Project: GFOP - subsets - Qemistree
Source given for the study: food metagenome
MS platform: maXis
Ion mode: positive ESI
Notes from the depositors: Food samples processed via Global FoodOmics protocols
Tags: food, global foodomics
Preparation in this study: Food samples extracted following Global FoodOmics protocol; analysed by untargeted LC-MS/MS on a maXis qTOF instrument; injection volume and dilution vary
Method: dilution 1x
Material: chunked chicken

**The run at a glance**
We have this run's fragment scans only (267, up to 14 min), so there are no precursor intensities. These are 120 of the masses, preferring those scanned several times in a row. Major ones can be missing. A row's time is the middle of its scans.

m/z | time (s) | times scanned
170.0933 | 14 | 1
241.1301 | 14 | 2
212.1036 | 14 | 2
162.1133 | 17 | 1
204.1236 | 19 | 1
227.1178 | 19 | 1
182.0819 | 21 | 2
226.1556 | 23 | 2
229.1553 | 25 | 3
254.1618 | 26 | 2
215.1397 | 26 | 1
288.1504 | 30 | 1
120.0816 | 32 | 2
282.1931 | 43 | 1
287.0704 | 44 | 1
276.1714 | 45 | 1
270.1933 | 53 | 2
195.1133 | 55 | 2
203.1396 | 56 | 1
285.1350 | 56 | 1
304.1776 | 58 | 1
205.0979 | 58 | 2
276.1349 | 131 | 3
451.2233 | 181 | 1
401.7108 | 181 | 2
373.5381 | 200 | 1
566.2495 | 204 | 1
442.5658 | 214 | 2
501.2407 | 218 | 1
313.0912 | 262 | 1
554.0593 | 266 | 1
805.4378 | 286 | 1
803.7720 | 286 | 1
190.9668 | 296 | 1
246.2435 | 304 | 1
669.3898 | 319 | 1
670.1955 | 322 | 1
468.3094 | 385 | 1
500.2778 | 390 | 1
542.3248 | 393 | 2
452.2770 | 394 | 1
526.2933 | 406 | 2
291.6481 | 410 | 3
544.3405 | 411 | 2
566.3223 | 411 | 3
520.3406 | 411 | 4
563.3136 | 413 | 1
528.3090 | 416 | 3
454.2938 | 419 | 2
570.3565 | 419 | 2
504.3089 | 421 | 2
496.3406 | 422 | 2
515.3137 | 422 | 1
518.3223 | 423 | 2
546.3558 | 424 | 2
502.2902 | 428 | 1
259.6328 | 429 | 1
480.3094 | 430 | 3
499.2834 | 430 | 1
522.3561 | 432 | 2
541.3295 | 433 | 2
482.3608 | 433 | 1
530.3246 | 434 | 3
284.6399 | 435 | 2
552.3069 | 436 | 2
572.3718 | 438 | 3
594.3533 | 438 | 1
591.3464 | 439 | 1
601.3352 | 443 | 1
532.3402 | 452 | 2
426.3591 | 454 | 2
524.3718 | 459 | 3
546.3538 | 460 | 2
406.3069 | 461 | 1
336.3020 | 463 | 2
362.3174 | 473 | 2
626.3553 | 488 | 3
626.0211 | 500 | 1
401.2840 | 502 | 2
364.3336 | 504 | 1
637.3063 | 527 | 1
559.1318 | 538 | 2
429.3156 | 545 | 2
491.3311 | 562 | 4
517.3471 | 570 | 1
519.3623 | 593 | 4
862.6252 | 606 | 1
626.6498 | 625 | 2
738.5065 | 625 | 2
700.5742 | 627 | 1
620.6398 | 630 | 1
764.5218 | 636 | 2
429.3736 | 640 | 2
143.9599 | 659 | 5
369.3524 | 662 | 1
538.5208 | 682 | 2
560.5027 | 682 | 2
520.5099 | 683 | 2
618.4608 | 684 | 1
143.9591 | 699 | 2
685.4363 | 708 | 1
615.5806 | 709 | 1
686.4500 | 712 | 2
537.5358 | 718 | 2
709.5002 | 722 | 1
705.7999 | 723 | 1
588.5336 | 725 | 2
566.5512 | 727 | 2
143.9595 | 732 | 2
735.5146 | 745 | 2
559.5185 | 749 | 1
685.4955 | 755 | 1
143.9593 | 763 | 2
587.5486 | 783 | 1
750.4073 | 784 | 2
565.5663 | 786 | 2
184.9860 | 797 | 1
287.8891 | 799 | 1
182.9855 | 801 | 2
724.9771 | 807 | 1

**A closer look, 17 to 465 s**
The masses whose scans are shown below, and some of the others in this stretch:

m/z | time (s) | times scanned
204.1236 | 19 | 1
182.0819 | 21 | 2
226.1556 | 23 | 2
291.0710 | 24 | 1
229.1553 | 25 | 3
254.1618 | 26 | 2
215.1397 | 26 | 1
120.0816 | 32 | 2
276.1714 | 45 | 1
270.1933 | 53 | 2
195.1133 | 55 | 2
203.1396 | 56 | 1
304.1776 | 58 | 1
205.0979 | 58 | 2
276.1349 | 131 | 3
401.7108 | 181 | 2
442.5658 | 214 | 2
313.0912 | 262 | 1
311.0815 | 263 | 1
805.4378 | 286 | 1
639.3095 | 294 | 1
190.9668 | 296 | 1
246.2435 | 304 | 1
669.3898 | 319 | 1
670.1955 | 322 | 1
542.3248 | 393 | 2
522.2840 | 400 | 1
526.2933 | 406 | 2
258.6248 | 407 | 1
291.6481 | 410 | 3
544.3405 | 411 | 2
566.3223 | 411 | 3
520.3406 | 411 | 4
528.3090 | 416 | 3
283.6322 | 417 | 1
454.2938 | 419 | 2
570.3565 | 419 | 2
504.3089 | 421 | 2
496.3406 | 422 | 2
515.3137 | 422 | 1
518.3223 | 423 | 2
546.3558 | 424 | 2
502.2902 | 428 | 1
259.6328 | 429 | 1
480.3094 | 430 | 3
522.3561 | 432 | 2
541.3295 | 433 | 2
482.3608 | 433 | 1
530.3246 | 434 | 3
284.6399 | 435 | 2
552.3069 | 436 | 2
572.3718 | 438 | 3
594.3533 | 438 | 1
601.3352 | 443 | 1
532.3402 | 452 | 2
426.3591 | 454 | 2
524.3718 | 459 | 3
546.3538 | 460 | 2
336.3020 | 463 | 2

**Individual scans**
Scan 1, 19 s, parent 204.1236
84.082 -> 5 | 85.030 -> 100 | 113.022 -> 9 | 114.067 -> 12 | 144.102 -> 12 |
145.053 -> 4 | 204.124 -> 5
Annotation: Composition C9H18NO4+; not identified further. A better scan would help confirm this. Some main peaks are unassigned, so the spectrum may be mixed.

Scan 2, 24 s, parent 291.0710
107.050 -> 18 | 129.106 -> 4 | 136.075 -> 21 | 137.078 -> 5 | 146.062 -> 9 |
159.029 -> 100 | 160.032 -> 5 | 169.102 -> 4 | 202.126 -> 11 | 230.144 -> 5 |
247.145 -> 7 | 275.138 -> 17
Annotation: Ion formula probably C11H15O9+. A better scan would help confirm this.

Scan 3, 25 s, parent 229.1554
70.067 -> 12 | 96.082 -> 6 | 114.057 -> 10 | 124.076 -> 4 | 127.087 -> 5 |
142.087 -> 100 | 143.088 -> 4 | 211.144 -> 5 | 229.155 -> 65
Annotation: Composition C11H21N2O3+; not identified further. A better scan would help confirm this. Confidence 0.97.
Peaks:
- 96.082 C6H10N+
- 124.076 C7H10NO+
- 127.087 C6H11N2O+
- 142.087 C7H12NO2+ (loss of C4H9NO)
- 229.155 C11H21N2O3+ precursor

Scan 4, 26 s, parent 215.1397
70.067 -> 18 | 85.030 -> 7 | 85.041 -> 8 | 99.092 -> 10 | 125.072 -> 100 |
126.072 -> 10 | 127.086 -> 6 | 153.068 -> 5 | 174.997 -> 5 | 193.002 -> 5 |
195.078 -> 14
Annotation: Ion formula probably C10H19N2O3+. Confidence 0.58.
Peaks:
- 85.030 C4H5O2+
- 99.092 C5H11N2+
- 125.072 C6H9N2O+ (loss of C4H10O2)
- 153.068 C7H9N2O2+

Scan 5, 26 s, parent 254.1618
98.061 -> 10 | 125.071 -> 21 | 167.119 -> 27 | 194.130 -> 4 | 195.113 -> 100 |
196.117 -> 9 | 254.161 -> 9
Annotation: [M+H]+ of C11H19N5O2; a weak lead is Verpacamide A, NC(N)=NCCCC1NC(=O)C2CCCN2C1=O or something close to it. Confidence 0.68. Likely class: Carboxylic acids and derivatives.
Peaks:
- 98.061 C5H8NO+
- 125.071 C6H9N2O+
- 167.119 C9H15N2O+ (loss of C2H5N3O)
- 194.130 C10H16N3O+ (loss of CH4N2O)
- 195.113 C10H15N2O2+ (loss of CH5N3)
- 254.161 C11H20N5O2+ precursor

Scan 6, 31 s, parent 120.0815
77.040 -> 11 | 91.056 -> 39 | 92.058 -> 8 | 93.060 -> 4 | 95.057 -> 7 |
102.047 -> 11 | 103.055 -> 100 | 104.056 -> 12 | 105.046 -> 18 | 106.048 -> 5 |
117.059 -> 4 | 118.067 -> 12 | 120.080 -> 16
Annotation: Composition C8H10N+; not identified further. A better scan would help confirm this. Confidence 0.96.
Peaks:
- 77.040 C6H5+ (loss of C2H5N)
- 102.047 C8H6+•
- 103.055 C8H7+ (loss of NH3)

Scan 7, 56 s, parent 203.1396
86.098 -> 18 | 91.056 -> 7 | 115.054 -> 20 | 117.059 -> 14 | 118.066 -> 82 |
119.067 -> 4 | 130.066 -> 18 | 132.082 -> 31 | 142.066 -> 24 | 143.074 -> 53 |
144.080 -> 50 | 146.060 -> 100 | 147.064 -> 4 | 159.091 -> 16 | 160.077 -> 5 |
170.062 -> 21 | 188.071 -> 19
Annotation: Composition C9H19N2O3+; not identified further. Some main peaks are unassigned, so the spectrum may be mixed.

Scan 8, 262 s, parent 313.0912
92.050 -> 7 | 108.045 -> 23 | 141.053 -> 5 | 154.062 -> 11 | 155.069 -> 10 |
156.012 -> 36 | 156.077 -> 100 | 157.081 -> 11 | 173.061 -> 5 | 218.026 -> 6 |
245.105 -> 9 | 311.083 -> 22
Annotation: Small ions: 156.077 C6H10N3O2+, 154.062 C6H8N3O2+, 108.045 C6H6NO+, 92.050 C6H6N+. Formula: undetermined. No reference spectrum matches.

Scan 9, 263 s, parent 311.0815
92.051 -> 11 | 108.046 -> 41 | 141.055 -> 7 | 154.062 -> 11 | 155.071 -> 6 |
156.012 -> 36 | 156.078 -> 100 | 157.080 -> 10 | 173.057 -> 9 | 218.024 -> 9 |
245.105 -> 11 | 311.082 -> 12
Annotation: Likely Sulfadimethoxine, COc1cc(NS(=O)(=O)c2ccc(N)cc2)nc(OC)n1 (C12H14N4O4S, [M+H]+). Confidence 0.78. Likely class: Benzene and substituted derivatives.
Peaks:
- 92.051 C6H6N+
- 108.046 C6H6NO+
- 141.055 C7H9O3+
- 154.062 C6H8N3O2+
- 155.071 C8H11O3+
- 156.012 C6H6NO2S+
- 156.078 C6H10N3O2+
- 173.057 C6H9N2O4+
- 218.024 C6H8N3O4S+ (loss of C6H7N)
- 245.105 C12H13N4O2+ (loss of H2O2S)
- 311.082 C12H15N4O4S+ precursor
Candidates for C12H14N4O4S [M+H]+, with the chance of each:
- Sulfadimethoxine, COc1cc(NS(=O)(=O)c2ccc(N)cc2)nc(OC)n1 0.78
- sulphamoprine, COc1cc(OC)nc(NS(=O)(=O)c2ccc(N)cc2)n1 0.09
- Sulfadoxine, COc1ncnc(NS(=O)(=O)c2ccc(N)cc2)c1OC 0.05
- none of these 0.08

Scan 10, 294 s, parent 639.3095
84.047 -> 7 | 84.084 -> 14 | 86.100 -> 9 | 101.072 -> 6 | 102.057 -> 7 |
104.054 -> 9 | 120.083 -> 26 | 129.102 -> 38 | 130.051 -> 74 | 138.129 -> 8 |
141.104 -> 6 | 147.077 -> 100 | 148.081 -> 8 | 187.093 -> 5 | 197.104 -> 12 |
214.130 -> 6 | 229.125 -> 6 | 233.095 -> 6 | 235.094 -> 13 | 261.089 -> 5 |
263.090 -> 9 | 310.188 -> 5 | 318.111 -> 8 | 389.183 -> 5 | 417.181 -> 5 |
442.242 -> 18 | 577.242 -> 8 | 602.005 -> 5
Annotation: Small ions: 147.077 C5H11N2O3+, 138.129 C9H16N+, 130.051 C5H8NO3+, 101.072 C4H9N2O+. Formula: undetermined. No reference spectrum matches.

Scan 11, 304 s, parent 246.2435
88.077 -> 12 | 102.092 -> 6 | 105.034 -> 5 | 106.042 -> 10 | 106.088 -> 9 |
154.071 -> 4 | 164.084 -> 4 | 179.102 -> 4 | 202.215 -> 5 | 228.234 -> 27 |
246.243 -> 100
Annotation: Composition C14H32NO2+; not identified further. A better scan would help confirm this.

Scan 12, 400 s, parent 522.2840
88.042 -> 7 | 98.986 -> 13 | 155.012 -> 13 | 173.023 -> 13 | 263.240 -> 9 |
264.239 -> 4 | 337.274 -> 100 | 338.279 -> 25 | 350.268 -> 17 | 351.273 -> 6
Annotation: Composition C24H45NO9P+; not identified further.

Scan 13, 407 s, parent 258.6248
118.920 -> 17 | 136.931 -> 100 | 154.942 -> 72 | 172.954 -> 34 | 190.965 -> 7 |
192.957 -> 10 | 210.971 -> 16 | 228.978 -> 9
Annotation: Likely inorganic or metal-containing ion. Confidence 0.80.

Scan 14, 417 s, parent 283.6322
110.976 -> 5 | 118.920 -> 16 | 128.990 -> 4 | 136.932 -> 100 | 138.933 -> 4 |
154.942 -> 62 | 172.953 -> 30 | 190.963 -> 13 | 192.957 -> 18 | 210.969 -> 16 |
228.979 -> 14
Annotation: Likely inorganic or metal-containing ion. Confidence 0.80.

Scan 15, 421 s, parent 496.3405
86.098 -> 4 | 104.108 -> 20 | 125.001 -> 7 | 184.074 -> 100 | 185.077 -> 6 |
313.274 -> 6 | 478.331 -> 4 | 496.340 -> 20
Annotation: LPC 16:0, C24H50NO7P, [M+H]+; lysophosphatidylcholine by its class-specific fragments.
Peaks:
- 104.108 C5H14NO+
- 125.001 C2H6O4P+
- 184.074 C5H15NO4P+
- 478.331 C24H49NO6P+ (loss of H2O)
- 496.340 C24H51NO7P+ precursor

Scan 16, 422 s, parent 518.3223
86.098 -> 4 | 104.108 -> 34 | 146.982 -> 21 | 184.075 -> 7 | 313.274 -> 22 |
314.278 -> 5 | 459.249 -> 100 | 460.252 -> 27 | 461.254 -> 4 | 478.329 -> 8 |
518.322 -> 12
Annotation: Appears at about the same time as scan 15, and together they fit one molecule, C24H50NO7P, as [M+H]+ there and [M+Na]+ here. The ion is then C24H50NNaO7P+.

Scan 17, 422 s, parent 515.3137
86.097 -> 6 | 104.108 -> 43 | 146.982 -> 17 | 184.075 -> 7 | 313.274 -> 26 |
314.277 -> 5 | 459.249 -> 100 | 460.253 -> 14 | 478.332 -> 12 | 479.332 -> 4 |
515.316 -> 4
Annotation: Small ions: 104.108 C5H14NO+, 86.097 C5H12N+. Formula: undetermined. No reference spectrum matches.

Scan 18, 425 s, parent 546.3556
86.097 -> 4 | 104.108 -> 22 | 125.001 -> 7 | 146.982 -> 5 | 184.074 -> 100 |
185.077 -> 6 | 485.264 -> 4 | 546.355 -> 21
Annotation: Probably LPC 20:3, C28H52NO7P, as [M+H]+. Confidence 0.73.
Peaks:
- 86.097 C5H12N+
- 104.108 C5H14NO+
- 125.001 C2H6O4P+
- 184.074 C5H15NO4P+
- 546.355 C28H53NO7P+ precursor

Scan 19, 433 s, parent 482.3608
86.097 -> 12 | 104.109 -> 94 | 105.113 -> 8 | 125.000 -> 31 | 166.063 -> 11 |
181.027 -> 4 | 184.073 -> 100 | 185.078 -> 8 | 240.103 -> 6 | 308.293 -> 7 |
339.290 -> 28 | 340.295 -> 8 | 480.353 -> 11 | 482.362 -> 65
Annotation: Ion formula probably C24H53NO6P+. Confidence 0.90. Likely class: Glycerophospholipids. Another ion of the same compound would help confirm this.
Peaks:
- 86.097 C5H12N+
- 104.109 C5H14NO+
- 125.000 C2H6O4P+
- 166.063 C9H10O3+•
- 181.027 C5H10O5P+
- 482.362 C24H53NO6P+ precursor

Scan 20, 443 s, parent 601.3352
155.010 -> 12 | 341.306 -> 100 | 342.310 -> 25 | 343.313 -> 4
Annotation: Composition C27H54O12P+; not identified further. A better scan would help confirm this.

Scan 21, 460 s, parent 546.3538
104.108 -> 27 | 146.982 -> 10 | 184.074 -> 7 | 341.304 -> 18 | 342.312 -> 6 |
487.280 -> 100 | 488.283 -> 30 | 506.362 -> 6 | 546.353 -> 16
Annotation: Composition C26H54NNaO7P+; not identified further. A better scan would help confirm this.

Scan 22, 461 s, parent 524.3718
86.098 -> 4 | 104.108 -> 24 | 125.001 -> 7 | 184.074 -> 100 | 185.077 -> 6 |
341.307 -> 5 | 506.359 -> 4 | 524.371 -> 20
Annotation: Fragments are those of a lysophosphatidylcholine. Mass fits LPC 18:0, C26H54NO7P, as [M+H]+. Branching and the place of the chain on the backbone are not determined.
Peaks:
- 104.108 C5H14NO+
- 125.001 C2H6O4P+
- 184.074 C5H15NO4P+
- 341.307 C21H41O3+
- 524.371 C26H55NO7P+ precursor

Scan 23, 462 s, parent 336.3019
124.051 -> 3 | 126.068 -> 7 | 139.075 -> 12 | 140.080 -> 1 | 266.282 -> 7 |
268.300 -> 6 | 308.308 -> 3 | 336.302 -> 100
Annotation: Mass differences fit CO to 308.308. Small ions: 124.051 C5H6N3O+. Formula: undetermined. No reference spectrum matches.

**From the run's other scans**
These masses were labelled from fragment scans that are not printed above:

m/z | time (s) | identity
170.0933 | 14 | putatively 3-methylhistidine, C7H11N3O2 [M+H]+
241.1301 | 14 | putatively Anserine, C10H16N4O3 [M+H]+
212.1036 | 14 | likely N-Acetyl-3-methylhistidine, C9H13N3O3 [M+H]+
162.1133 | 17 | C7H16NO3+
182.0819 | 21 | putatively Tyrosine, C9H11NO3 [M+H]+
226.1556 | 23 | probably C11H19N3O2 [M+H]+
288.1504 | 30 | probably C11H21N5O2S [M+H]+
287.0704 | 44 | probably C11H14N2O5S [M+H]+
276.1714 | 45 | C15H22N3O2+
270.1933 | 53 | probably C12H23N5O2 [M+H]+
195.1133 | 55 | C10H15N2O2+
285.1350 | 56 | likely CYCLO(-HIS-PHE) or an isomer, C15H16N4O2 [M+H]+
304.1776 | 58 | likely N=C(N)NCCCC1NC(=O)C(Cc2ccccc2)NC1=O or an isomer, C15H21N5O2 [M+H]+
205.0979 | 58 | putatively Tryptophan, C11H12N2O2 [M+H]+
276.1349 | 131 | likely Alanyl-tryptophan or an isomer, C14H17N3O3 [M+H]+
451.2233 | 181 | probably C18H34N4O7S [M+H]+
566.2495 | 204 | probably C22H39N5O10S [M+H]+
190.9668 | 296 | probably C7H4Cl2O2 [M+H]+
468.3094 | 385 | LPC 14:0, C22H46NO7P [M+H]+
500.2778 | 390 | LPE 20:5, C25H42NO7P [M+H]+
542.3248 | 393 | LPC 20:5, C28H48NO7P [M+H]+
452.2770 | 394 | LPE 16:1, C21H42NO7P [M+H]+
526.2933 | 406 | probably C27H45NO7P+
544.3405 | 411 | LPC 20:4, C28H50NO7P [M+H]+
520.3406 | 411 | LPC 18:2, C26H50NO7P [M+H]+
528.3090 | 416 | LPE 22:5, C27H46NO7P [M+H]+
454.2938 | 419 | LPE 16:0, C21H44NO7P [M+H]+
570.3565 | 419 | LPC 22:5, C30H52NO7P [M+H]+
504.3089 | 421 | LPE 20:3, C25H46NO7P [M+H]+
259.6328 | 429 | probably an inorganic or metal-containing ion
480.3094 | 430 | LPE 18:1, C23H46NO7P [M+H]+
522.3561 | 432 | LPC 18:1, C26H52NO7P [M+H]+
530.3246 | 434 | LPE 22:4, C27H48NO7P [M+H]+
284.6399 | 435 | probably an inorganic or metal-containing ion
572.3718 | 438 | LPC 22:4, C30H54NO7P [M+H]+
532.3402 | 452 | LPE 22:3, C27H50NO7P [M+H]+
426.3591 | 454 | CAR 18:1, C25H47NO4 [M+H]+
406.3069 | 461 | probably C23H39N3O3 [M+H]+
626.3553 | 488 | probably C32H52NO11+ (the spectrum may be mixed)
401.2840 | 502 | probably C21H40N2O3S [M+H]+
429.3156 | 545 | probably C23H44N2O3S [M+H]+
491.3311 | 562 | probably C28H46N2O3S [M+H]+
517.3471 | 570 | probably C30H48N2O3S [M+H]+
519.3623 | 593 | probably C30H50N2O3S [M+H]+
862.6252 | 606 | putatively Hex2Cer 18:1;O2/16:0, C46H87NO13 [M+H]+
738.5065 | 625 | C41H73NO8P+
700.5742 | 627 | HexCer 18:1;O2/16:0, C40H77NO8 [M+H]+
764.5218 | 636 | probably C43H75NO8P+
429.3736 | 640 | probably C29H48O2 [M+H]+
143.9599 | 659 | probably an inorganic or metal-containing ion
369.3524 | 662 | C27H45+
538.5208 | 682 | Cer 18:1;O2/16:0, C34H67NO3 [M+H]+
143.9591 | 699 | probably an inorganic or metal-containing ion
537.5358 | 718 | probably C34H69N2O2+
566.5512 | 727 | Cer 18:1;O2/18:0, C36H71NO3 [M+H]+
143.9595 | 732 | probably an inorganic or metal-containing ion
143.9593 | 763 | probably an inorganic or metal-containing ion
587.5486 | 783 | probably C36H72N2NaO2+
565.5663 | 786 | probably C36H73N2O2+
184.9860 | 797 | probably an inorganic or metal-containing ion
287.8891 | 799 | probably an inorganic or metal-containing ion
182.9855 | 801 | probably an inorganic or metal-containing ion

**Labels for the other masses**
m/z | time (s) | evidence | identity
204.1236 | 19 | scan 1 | probably C9H18NO4+ (the spectrum may be mixed)
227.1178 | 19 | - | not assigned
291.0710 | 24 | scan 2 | tentatively C11H15O9+
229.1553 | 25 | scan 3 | probably C11H21N2O3+
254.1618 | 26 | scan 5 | tentatively Verpacamide A or an isomer, C11H19N5O2 [M+H]+
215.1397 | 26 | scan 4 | tentatively C10H19N2O3+
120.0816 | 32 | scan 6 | probably C8H10N+
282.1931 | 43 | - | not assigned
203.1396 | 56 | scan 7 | probably C9H19N2O3+ (the spectrum may be mixed)
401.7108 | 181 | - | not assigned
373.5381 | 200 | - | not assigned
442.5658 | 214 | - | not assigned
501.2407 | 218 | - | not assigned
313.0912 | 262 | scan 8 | not assigned
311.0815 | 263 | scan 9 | likely Sulfadimethoxine, C12H14N4O4S [M+H]+, often an added standard
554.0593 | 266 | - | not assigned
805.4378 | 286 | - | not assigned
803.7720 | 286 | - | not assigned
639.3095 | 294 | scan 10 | not assigned
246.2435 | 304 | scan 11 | probably C14H32NO2+
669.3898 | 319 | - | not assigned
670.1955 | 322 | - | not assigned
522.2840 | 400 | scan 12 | probably C24H45NO9P+
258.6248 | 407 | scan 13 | probably an inorganic or metal-containing ion
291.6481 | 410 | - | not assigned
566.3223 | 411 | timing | probably [M+Na]+ of the molecule that gives 544.3405 (LPC 20:4)
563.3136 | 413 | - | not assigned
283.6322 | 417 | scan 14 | probably an inorganic or metal-containing ion
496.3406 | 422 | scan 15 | LPC 16:0, C24H50NO7P [M+H]+
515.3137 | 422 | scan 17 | not assigned
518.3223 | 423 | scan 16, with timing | probably [M+Na]+ of the molecule that gives 496.3406 (LPC 16:0)
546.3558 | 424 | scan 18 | likely LPC 20:3, C28H52NO7P [M+H]+
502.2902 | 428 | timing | probably [M+Na]+ of the molecule that gives 480.3094 (LPE 18:1)
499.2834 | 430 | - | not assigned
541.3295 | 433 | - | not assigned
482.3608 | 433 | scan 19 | tentatively C24H53NO6P+
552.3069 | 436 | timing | probably [M+Na]+ of the molecule that gives 530.3246 (LPE 22:4)
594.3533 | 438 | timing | probably [M+Na]+ of the molecule that gives 572.3718 (LPC 22:4)
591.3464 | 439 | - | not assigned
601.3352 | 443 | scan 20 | probably C27H54O12P+
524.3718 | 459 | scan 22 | LPC 18:0, C26H54NO7P [M+H]+
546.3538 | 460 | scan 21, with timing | probably [M+Na]+ of the molecule that gives 524.3718 (LPC 18:0)
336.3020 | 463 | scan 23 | not assigned
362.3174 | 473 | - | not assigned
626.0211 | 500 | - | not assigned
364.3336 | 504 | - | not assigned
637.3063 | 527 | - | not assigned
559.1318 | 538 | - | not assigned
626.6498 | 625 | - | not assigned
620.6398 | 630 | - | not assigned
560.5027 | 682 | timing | probably [M+Na]+ of the molecule that gives 538.5208 (Cer 18:1;O2/16:0)
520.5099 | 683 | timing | probably [M+H-H2O]+ of the molecule that gives 538.5208 (Cer 18:1;O2/16:0)
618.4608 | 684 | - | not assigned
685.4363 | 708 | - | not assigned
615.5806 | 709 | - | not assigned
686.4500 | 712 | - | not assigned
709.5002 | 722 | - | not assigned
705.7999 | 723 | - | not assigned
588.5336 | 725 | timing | probably [M+Na]+ of the molecule that gives 566.5512 (Cer 18:1;O2/18:0)
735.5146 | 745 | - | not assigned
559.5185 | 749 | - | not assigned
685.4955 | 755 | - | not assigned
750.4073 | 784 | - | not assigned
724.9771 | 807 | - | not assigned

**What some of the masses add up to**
- At 411 s, 2 masses probably come from one molecule, LPC 20:4 (C28H50NO7P): 544.3405 [M+H]+ and 566.3223 [M+Na]+.
- At 422 s, 2 masses probably come from one molecule, LPC 16:0 (C24H50NO7P): 496.3406 [M+H]+ and 518.3223 [M+Na]+.
- At 430 s, 2 masses probably come from one molecule, LPE 18:1 (C23H46NO7P): 480.3094 [M+H]+ and 502.2902 [M+Na]+.
- At 434 s, 2 masses probably come from one molecule, LPE 22:4 (C27H48NO7P): 530.3246 [M+H]+ and 552.3069 [M+Na]+.
- At 438 s, 2 masses probably come from one molecule, LPC 22:4 (C30H54NO7P): 572.3718 [M+H]+ and 594.3533 [M+Na]+.
- At 459 s, 2 masses probably come from one molecule, LPC 18:0 (C26H54NO7P): 524.3718 [M+H]+ and 546.3538 [M+Na]+.
- At 682 s, 3 masses probably come from one molecule, Cer 18:1;O2/16:0 (C34H67NO3): 538.5208 [M+H]+, 560.5027 [M+Na]+ and 520.5099 [M+H-H2O]+.
- At 727 s, 2 masses probably come from one molecule, Cer 18:1;O2/18:0 (C36H71NO3): 566.5512 [M+H]+ and 588.5336 [M+Na]+.